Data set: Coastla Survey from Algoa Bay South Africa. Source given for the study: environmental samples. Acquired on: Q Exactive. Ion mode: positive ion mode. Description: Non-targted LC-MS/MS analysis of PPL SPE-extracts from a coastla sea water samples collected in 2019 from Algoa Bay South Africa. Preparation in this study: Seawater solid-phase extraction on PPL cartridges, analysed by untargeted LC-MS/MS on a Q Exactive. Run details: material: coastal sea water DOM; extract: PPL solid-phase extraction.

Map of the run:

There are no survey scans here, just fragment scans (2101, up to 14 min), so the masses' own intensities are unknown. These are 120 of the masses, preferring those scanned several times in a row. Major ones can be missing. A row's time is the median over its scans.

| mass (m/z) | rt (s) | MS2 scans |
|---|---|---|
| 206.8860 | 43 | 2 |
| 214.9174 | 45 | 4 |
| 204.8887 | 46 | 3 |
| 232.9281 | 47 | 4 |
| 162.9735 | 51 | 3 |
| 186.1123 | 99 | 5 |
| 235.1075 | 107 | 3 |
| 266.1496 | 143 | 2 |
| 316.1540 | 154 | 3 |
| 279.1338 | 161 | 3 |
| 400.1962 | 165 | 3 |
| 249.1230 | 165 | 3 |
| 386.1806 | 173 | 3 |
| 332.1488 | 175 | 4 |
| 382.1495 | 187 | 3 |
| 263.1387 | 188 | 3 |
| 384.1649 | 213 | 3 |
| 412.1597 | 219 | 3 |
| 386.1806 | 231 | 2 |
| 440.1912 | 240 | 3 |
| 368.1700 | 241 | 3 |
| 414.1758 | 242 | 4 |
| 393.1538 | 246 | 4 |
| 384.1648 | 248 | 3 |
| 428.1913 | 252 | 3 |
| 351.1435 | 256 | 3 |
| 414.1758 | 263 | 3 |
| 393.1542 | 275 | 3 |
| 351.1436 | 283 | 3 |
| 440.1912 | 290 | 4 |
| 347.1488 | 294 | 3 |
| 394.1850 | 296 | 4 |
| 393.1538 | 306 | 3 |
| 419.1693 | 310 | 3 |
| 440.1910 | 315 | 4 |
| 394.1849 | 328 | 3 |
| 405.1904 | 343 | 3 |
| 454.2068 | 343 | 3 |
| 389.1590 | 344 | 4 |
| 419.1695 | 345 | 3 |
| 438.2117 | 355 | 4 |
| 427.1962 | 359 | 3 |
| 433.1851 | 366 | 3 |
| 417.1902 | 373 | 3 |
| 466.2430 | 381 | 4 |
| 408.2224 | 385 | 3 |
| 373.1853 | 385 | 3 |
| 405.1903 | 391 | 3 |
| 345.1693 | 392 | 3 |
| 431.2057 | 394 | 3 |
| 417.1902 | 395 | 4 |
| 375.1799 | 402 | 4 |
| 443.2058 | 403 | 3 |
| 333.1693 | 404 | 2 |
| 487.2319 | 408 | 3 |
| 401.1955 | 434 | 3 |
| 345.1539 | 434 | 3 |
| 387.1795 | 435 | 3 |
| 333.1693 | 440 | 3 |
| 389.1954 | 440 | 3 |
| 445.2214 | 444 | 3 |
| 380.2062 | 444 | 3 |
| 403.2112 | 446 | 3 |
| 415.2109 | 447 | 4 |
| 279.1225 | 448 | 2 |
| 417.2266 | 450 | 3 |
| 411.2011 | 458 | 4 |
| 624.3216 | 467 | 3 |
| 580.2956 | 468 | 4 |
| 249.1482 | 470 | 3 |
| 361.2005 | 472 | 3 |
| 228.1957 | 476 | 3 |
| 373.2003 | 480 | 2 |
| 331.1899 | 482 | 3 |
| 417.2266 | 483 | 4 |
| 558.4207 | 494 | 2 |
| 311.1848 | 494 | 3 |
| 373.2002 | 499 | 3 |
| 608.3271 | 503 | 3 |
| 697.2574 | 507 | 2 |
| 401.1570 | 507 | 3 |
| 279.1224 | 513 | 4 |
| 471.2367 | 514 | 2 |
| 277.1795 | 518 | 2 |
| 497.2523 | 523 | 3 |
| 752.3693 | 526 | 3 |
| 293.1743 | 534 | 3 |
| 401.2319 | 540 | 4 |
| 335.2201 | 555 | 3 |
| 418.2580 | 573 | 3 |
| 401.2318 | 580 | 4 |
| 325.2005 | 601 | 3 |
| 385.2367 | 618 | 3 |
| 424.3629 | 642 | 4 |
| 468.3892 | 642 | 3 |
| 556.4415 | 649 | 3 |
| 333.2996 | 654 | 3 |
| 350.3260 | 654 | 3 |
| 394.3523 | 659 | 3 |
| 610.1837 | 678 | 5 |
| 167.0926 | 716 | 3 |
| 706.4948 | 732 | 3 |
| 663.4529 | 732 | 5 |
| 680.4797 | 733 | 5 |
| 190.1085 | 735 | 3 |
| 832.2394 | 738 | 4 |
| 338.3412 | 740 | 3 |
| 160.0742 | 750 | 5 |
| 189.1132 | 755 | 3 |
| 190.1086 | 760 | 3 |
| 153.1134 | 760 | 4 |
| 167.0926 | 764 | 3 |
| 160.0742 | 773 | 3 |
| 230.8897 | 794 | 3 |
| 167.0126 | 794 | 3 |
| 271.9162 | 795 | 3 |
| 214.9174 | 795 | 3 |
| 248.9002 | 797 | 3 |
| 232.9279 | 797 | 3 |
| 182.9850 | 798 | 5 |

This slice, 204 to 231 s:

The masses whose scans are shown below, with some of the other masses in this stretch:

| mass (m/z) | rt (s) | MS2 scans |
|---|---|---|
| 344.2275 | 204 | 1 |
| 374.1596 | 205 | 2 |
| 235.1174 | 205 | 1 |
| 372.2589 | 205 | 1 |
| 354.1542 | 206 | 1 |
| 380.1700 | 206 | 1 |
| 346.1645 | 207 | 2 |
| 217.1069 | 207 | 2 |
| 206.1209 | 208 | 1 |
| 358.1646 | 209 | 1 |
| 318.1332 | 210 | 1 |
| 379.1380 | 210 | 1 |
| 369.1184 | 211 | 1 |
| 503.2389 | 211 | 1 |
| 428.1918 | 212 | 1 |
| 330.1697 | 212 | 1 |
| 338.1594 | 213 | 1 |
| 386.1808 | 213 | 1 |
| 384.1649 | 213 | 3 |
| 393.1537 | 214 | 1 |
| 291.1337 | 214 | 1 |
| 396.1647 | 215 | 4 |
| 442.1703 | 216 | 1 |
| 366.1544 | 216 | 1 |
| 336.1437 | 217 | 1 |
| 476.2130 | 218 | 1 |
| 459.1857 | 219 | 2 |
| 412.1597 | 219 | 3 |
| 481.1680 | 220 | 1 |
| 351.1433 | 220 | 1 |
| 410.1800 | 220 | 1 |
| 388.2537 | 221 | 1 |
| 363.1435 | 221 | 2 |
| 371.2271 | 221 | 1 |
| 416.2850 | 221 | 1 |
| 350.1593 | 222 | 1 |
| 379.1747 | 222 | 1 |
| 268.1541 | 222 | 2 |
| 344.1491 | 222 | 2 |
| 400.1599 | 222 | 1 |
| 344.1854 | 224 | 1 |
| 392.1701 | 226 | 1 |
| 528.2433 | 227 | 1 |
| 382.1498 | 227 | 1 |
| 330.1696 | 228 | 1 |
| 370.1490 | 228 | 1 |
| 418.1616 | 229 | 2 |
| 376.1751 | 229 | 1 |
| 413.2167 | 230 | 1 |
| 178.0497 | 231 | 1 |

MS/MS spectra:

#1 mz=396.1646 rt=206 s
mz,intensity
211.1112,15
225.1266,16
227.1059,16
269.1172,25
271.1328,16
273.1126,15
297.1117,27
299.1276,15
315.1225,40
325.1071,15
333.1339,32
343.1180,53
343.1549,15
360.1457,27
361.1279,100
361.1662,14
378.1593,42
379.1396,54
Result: Composition C19H26NO8+; not identified further. Confidence 1.00.
Assigned peaks:
  211.1112 C15H15O+
  269.1172 C17H17O3+
  271.1328 C17H19O3+
  273.1126 C16H17O4+
  297.1117 C18H17O4+
  299.1276 C18H19O4+
  315.1225 C18H19O5+
  325.1071 C19H17O5+
  333.1339 C18H21O6+ loss of CH5NO2
  343.1180 C19H19O6+ loss of 2 H2O + NH3
  360.1457 C19H22NO6+ loss of 2 H2O
  361.1279 C19H21O7+ loss of H2O + NH3
  379.1396 C19H23O8+ loss of NH3

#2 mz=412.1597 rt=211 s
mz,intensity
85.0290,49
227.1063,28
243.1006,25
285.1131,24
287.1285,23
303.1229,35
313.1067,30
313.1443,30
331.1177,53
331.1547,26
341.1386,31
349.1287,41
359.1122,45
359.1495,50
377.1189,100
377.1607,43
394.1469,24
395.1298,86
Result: Likely formula C19H22O9 ([M+NH4]+, ion C19H26NO9+). Confidence 0.88.
Assigned peaks:
  85.0290 C4H5O2+
  227.1063 C15H15O2+
  285.1131 C17H17O4+
  287.1285 C17H19O4+
  303.1229 C17H19O5+
  313.1067 C18H17O5+
  331.1177 C18H19O6+
  349.1287 C18H21O7+ loss of CH5NO2
  359.1122 C19H19O7+ loss of 2 H2O + NH3

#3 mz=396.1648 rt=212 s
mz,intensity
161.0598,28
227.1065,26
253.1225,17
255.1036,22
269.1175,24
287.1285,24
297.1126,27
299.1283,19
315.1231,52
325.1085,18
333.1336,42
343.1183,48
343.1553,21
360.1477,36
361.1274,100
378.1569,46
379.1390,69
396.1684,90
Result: Mass differences fit NH3 to 379.1390. Formula: undetermined. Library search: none.

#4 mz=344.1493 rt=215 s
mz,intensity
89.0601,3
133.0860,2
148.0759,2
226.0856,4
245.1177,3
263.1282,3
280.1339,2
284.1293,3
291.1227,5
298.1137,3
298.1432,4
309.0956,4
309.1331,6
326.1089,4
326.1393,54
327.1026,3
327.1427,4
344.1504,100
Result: Best ion formula, uncertain: C19H22NO5+. This ion alone may not settle the call. Confidence 0.81.
Assigned peaks:
  148.0759 C9H10NO+
  245.1177 C15H17O3+ loss of C4H5NO2
  263.1282 C15H19O4+ loss of C4H3NO
  280.1339 C18H18NO2+ loss of CH2O2 + H2O
  284.1293 C17H18NO3+ loss of C2H4O2
  291.1227 C16H19O5+ loss of C3H3N
  326.1393 C19H20NO4+ loss of H2O
  344.1504 C19H22NO5+ (precursor)

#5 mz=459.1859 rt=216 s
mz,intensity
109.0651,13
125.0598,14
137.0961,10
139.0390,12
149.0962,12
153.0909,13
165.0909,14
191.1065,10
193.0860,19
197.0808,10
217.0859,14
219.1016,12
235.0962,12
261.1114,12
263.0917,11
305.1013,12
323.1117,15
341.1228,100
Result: Best ion formula, uncertain: C21H31O11+. Confidence 0.81.
Assigned peaks:
  109.0651 C7H9O+
  125.0598 C7H9O2+
  137.0961 C9H13O+
  139.0390 C7H7O3+
  149.0962 C10H13O+
  153.0909 C9H13O2+
  165.0909 C10H13O2+
  191.1065 C12H15O2+
  193.0860 C11H13O3+
  197.0808 C10H13O4+
  217.0859 C13H13O3+
  219.1016 C13H15O3+
  235.0962 C13H15O4+
  263.0917 C14H15O5+
  341.1228 C16H21O8+

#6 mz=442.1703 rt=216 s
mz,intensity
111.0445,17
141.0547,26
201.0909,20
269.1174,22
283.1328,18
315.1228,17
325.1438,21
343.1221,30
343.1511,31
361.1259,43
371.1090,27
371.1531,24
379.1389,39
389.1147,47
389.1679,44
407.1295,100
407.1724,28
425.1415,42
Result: Best ion formula, uncertain: C20H28NO10+. Confidence 0.58.
Assigned peaks:
  111.0445 C6H7O2+
  141.0547 C7H9O3+
  201.0909 C13H13O2+
  269.1174 C17H17O3+
  283.1328 C18H19O3+
  315.1228 C18H19O5+
  379.1389 C19H23O8+ loss of CH5NO2
  389.1679 C17H27NO9+•

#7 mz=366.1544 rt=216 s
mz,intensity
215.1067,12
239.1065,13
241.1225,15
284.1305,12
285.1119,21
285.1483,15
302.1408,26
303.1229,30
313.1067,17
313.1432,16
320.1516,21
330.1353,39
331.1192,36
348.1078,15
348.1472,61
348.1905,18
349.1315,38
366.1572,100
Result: Best ion formula, uncertain: C18H24NO7+.

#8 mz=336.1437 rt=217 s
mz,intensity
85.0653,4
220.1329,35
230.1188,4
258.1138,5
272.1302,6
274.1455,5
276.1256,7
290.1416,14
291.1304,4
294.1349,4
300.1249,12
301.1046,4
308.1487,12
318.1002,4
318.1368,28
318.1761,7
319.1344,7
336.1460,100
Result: Best ion formula, uncertain: C17H22NO6+.

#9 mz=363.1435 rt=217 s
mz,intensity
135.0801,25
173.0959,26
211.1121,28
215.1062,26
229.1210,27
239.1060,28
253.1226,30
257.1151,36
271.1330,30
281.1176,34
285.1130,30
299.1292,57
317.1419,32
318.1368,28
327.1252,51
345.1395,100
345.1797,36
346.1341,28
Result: Likely formula C19H22O7 ([M+H]+, ion C19H23O7+). Confidence 0.82.
Assigned peaks:
  135.0801 C9H11O+
  173.0959 C12H13O+
  211.1121 C15H15O+
  215.1062 C14H15O2+
  253.1226 C17H17O2+
  271.1330 C17H19O3+ loss of C2H4O4
  281.1176 C18H17O3+
  285.1130 C17H17O4+ loss of C2H6O3
  299.1292 C18H19O4+ loss of CH2O2 + H2O
Candidates for C19H22O7 [M+H]+, with the chance of each:
  Nagilactone C, CC(C)c1oc(=O)cc2c1C(O)C1OC(=O)C3(C)C(O)C4OC4C2(C)C13: 0.29
  none of these: 0.71

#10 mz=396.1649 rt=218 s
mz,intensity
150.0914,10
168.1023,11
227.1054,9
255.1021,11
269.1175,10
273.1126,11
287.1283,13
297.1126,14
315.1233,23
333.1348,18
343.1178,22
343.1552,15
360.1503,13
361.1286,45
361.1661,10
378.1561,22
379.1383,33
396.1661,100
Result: Composition C19H26NO8+; not identified further. Confidence 1.00.
Assigned peaks:
  150.0914 C9H12NO+
  168.1023 C9H14NO2+
  255.1021 C16H15O3+
  269.1175 C17H17O3+
  273.1126 C16H17O4+
  287.1283 C17H19O4+
  297.1126 C18H17O4+
  315.1233 C18H19O5+
  333.1348 C18H21O6+ loss of CH5NO2
  343.1178 C19H19O6+ loss of 2 H2O + NH3
  361.1286 C19H21O7+ loss of H2O + NH3
  378.1561 C19H24NO7+ loss of H2O
  379.1383 C19H23O8+ loss of NH3
  396.1661 C19H26NO8+ (precursor)

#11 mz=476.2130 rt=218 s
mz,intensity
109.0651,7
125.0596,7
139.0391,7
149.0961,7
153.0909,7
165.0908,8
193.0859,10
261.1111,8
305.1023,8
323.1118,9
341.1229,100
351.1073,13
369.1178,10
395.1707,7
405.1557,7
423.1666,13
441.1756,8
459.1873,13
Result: Best ion formula, uncertain: C21H34NO11+. Confidence 0.65.
Assigned peaks:
  109.0651 C7H9O+
  125.0596 C7H9O2+
  139.0391 C7H7O3+
  149.0961 C10H13O+
  153.0909 C9H13O2+
  165.0908 C10H13O2+
  193.0859 C11H13O3+
  341.1229 C16H21O8+
  395.1707 C20H27O8+
  405.1557 C21H25O8+
  423.1666 C21H27O9+ loss of 2 H2O + NH3
  441.1756 C21H29O10+ loss of H2O + NH3
  459.1873 C21H31O11+ loss of NH3

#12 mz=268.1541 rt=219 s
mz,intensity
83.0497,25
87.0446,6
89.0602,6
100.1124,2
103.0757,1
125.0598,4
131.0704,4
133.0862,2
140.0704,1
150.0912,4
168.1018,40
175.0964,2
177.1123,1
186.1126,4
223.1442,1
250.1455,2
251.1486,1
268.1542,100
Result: Composition C14H22NO4+; not identified further. Confidence 1.00.
Assigned peaks:
  83.0497 C5H7O+
  87.0446 C4H7O2+
  100.1124 C6H14N+
  125.0598 C7H9O2+
  131.0704 C6H11O3+
  150.0912 C9H12NO+
  168.1018 C9H14NO2+
  175.0964 C8H15O4+ loss of C6H7N
  186.1126 C9H16NO3+ loss of C5H6O
  268.1542 C14H22NO4+ (precursor)

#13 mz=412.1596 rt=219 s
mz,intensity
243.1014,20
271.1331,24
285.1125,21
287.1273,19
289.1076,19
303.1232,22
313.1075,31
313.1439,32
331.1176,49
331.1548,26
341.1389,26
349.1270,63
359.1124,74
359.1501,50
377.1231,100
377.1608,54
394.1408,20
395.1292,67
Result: Likely formula C19H22O9 ([M+NH4]+, ion C19H26NO9+). Confidence 0.89.
Assigned peaks:
  243.1014 C15H15O3+
  271.1331 C17H19O3+
  285.1125 C17H17O4+
  287.1273 C17H19O4+
  289.1076 C16H17O5+
  303.1232 C17H19O5+
  313.1075 C18H17O5+
  331.1176 C18H19O6+
  359.1124 C19H19O7+ loss of 2 H2O + NH3
  377.1231 C19H21O8+ loss of H2O + NH3

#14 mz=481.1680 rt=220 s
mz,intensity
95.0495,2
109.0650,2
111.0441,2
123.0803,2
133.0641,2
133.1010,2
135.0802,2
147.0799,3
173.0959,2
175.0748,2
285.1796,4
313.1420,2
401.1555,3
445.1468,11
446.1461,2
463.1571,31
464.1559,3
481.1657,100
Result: Low-mass fragments fit 173.0959 C12H13O+, 135.0802 C9H11O+, 133.1010 C10H13+, 123.0803 C8H11O+, 111.0441 C6H7O2+, 109.0650 C7H9O+, 95.0495 C6H7O+. Formula: undetermined. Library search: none.

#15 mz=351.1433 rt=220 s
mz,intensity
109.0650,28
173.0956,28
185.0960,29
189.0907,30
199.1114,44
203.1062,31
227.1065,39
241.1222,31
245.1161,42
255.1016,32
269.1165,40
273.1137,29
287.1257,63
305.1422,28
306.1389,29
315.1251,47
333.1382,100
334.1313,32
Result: Mass differences fit C6H10O5 to 189.0907. Low-mass fragments fit 109.0650 C7H9O+. Formula: undetermined. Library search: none.

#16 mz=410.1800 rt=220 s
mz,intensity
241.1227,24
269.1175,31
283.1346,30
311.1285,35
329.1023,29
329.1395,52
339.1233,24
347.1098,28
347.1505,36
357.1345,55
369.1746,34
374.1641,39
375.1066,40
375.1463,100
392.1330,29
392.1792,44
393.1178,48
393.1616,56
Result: Formula: undetermined. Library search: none.

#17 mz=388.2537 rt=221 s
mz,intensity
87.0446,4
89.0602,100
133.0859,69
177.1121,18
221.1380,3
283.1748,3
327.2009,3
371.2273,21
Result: Best structure, with high confidence: Octaethylene glycol, OCCOCCOCCOCCOCCOCCOCCOCCO (C16H34O9, [M+NH4]+). Confidence 0.91. Class: Organooxygen compounds.
Assigned peaks:
  87.0446 C4H7O2+
  89.0602 C4H9O2+ from *CCOCCO
  133.0859 C6H13O3+ from *CCOCCOCCO
  177.1121 C8H17O4+ from *CCOCCOCCOCCO
  371.2273 C16H35O9+ loss of NH3
Candidates for C16H34O9 [M+NH4]+, with the chance of each:
  Octaethylene glycol, OCCOCCOCCOCCOCCOCCOCCOCCO: 0.91
  none of these: 0.09

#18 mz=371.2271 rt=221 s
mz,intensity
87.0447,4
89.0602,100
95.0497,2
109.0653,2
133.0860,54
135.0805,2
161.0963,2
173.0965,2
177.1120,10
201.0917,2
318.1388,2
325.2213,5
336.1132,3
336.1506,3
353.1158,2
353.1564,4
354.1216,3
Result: Appears at about the same time as scan 17, and the two masses fit one molecule, C16H34O9, as [M+NH4]+ there and [M+H]+ here. Tentatively Octaethylene glycol, OCCOCCOCCOCCOCCOCCOCCOCCO (C16H34O9, [M+H]+). Confidence 0.63.
Assigned peaks:
  87.0447 C4H7O2+
  89.0602 C4H9O2+
  133.0860 C6H13O3+
  177.1120 C8H17O4+
Candidates for C16H34O9 [M+H]+, with the chance of each:
  Octaethylene glycol, OCCOCCOCCOCCOCCOCCOCCOCCO: 0.63
  none of these: 0.37

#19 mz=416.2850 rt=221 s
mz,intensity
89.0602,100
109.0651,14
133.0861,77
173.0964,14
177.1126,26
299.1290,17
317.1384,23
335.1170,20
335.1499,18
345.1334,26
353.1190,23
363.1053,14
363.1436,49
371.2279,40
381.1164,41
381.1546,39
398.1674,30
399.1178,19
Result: Best ion formula, uncertain: C18H42NO9+. A better scan would help confirm this.

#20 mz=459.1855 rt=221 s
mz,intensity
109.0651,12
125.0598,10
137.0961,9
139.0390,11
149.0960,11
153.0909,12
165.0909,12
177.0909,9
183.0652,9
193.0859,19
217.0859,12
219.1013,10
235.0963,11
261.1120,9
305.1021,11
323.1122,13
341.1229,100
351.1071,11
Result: Best ion formula, uncertain: C21H31O11+. Confidence 0.81.
Assigned peaks:
  109.0651 C7H9O+
  125.0598 C7H9O2+
  137.0961 C9H13O+
  139.0390 C7H7O3+
  149.0960 C10H13O+
  153.0909 C9H13O2+
  165.0909 C10H13O2+
  177.0909 C11H13O2+
  183.0652 C9H11O4+
  193.0859 C11H13O3+
  217.0859 C13H13O3+
  219.1013 C13H15O3+
  235.0963 C13H15O4+
  261.1120 C15H17O4+
  323.1122 C16H19O7+
  341.1229 C16H21O8+

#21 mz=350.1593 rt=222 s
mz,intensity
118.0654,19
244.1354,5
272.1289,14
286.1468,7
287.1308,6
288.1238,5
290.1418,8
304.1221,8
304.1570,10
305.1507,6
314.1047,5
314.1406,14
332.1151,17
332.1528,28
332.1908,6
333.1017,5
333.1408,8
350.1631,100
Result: Low-mass fragments fit 118.0654 C8H8N+. Formula: undetermined. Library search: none.

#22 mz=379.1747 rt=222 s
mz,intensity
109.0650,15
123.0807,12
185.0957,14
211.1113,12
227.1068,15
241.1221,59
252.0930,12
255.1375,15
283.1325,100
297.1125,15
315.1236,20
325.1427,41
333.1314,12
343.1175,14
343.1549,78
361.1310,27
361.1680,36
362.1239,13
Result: Likely formula C20H26O7 ([M+H]+, ion C20H27O7+). Confidence 0.92.
Assigned peaks:
  109.0650 C7H9O+
  123.0807 C8H11O+
  185.0957 C13H13O+
  211.1113 C15H15O+
  227.1068 C15H15O2+
  241.1221 C16H17O2+
  255.1375 C17H19O2+
  283.1325 C18H19O3+
  297.1125 C18H17O4+
  315.1236 C18H19O5+
  343.1549 C20H23O5+ loss of 2 H2O

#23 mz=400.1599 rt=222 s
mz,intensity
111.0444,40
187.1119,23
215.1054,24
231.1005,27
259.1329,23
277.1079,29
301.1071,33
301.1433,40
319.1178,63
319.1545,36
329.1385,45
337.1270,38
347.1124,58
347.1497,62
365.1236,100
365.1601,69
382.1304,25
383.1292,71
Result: Best ion formula, uncertain: C18H26NO9+. This ion alone may not settle the call. Confidence 0.66.
Assigned peaks:
  111.0444 C6H7O2+
  187.1119 C13H15O+
  259.1329 C16H19O3+
  277.1079 C15H17O5+
  301.1071 C17H17O5+
  319.1178 C17H19O6+
  347.1124 C18H19O7+ loss of 2 H2O + NH3
  365.1236 C18H21O8+ loss of H2O + NH3

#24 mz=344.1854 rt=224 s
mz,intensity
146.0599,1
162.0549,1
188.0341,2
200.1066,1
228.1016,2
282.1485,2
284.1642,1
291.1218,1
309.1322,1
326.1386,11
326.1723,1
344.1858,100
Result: Best ion formula, uncertain: C20H26NO4+. A better scan would help confirm this.

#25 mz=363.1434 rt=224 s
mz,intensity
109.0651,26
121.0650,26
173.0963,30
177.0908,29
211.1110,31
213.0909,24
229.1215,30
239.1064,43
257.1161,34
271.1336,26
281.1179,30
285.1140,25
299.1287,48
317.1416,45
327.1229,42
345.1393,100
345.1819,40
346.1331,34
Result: Likely formula C19H22O7 ([M+H]+, ion C19H23O7+). Confidence 0.95.
Assigned peaks:
  109.0651 C7H9O+
  121.0650 C8H9O+
  173.0963 C12H13O+
  177.0908 C11H13O2+
  213.0909 C14H13O2+
  239.1064 C16H15O2+
  271.1336 C17H19O3+ loss of C2H4O4
  281.1179 C18H17O3+
  299.1287 C18H19O4+ loss of CH2O2 + H2O
  327.1229 C19H19O5+ loss of 2 H2O
Candidates for C19H22O7 [M+H]+, with the chance of each:
  Nagilactone C, CC(C)c1oc(=O)cc2c1C(O)C1OC(=O)C3(C)C(O)C4OC4C2(C)C13: 0.26
  C=C(CO)C1(O)OC2CC3(C)OC(=CC3=O)C(C)=CC3OC(=O)C1(C)C32: 0.05
  none of these: 0.69

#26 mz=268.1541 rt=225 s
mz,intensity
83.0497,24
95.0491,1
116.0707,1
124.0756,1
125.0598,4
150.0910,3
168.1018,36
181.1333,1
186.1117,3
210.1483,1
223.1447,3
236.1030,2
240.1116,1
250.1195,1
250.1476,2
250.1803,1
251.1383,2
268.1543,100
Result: Composition C14H22NO4+; not identified further. Confidence 1.00.
Assigned peaks:
  83.0497 C5H7O+
  125.0598 C7H9O2+
  150.0910 C9H12NO+
  168.1018 C9H14NO2+
  268.1543 C14H22NO4+ (precursor)

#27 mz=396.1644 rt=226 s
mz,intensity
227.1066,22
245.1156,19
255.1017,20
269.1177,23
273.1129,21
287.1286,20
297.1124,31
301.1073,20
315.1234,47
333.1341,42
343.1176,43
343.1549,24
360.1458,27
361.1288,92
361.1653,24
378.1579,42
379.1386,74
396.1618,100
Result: Mass differences fit NH3 to 379.1386, H2O + NH3 to 361.1288. Formula candidates: C19H26NO8+ 0.75. Under C19H26NO8+: peaks explained: 379.1386 C19H23O8+, 361.1288 C19H21O7+, 360.1458 C19H22NO6+, 343.1176 C19H19O6+, 333.1341 C18H21O6+, 315.1234 C18H19O5+, 301.1073 C17H17O5+, 297.1124 C18H17O4+, 287.1286 C17H19O4+, 273.1129 C16H17O4+, 269.1177 C17H17O3+, 255.1017 C16H15O3+, 227.1066 C15H15O2+. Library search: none.

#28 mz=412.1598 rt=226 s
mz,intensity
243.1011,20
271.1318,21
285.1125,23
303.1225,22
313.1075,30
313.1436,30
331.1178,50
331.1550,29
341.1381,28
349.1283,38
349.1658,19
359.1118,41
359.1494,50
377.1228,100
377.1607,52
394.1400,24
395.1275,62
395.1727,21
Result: Likely formula C19H22O9 ([M+NH4]+, ion C19H26NO9+). Confidence 0.89.
Assigned peaks:
  243.1011 C15H15O3+
  285.1125 C17H17O4+
  303.1225 C17H19O5+
  313.1075 C18H17O5+
  331.1178 C18H19O6+
  349.1283 C18H21O7+ loss of CH5NO2
  377.1228 C19H21O8+ loss of H2O + NH3

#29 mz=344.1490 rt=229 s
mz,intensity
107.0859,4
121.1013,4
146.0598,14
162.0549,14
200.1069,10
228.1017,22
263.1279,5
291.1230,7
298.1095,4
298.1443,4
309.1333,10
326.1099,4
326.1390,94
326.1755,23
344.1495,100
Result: Best ion formula, uncertain: C19H22NO5+. Confidence 0.53.
Assigned peaks:
  107.0859 C8H11+
  121.1013 C9H13+
  146.0598 C9H8NO+
  162.0549 C9H8NO2+
  200.1069 C13H14NO+
  228.1017 C14H14NO2+
  263.1279 C15H19O4+ loss of C4H3NO
  291.1230 C16H19O5+ loss of C3H3N
  298.1443 C18H20NO3+ loss of CH2O2
  326.1390 C19H20NO4+ loss of H2O
  344.1495 C19H22NO5+ (precursor)

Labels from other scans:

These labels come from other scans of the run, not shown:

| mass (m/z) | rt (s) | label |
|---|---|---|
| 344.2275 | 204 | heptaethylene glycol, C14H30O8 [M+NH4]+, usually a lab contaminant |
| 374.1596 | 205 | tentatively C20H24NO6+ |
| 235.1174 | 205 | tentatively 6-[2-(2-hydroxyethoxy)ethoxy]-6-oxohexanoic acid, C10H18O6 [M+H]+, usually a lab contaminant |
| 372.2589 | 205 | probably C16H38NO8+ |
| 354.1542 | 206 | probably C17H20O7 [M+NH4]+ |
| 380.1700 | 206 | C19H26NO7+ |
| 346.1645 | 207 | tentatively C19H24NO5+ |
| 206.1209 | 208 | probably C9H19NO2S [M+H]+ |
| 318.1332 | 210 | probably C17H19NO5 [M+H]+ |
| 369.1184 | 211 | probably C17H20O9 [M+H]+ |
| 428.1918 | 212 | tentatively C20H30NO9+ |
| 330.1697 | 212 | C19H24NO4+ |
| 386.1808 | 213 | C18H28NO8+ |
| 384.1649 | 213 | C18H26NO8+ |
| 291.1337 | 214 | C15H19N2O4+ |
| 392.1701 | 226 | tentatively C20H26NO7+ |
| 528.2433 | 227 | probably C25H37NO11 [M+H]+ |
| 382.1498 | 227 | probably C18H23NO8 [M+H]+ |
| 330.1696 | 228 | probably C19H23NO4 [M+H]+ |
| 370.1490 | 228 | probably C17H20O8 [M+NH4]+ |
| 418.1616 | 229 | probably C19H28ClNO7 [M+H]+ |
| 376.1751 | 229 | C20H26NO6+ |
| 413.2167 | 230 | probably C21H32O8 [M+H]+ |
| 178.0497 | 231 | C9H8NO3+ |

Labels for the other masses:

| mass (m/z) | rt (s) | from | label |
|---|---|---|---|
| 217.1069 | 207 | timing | probably [M+H-H2O]+ of the molecule that gives 235.1174 (C10H18O6), usually a lab contaminant |
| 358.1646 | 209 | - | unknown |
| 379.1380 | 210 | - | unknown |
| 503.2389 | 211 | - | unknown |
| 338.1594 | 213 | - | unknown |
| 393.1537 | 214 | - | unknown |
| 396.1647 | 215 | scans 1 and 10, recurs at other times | C19H26NO8+ (perhaps background, or a peak's tail) |
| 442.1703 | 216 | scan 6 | tentatively C20H28NO10+ |
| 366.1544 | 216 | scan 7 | tentatively C18H24NO7+ |
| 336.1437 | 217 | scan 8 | tentatively C17H22NO6+ |
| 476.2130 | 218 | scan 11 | tentatively C21H34NO11+ |
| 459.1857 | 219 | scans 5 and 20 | tentatively C21H31O11+ |
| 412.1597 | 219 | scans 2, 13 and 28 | probably C19H22O9 [M+NH4]+ |
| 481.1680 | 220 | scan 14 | unknown |
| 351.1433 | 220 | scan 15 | unknown |
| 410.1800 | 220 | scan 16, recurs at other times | unknown (perhaps background, or a peak's tail) |
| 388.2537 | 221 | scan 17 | Octaethylene glycol, C16H34O9 [M+NH4]+, usually a lab contaminant |
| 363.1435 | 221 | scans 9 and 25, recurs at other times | probably C19H22O7 [M+H]+ (perhaps background, or a peak's tail) |
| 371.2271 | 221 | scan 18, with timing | probably [M+H]+ of the molecule that gives 388.2537 (Octaethylene glycol), usually a lab contaminant |
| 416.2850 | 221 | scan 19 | tentatively C18H42NO9+ |
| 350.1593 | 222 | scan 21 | unknown |
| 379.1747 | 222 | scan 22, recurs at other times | probably C20H26O7 [M+H]+ (perhaps background, or a peak's tail) |
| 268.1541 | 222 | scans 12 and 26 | C14H22NO4+ |
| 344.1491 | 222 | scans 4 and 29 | tentatively C19H22NO5+ |
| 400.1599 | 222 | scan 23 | tentatively C18H26NO9+ |
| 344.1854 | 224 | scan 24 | tentatively C20H26NO4+ |

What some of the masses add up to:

- At 205 s, 2 masses probably come from one molecule, tentatively 6-[2-(2-hydroxyethoxy)ethoxy]-6-oxohexanoic acid (C10H18O6), usually a lab contaminant: 235.1174 [M+H]+ and 217.1069 [M+H-H2O]+.
- At 221 s, 2 masses probably come from one molecule, Octaethylene glycol (C16H34O9), usually a lab contaminant: 388.2537 [M+NH4]+ and 371.2271 [M+H]+.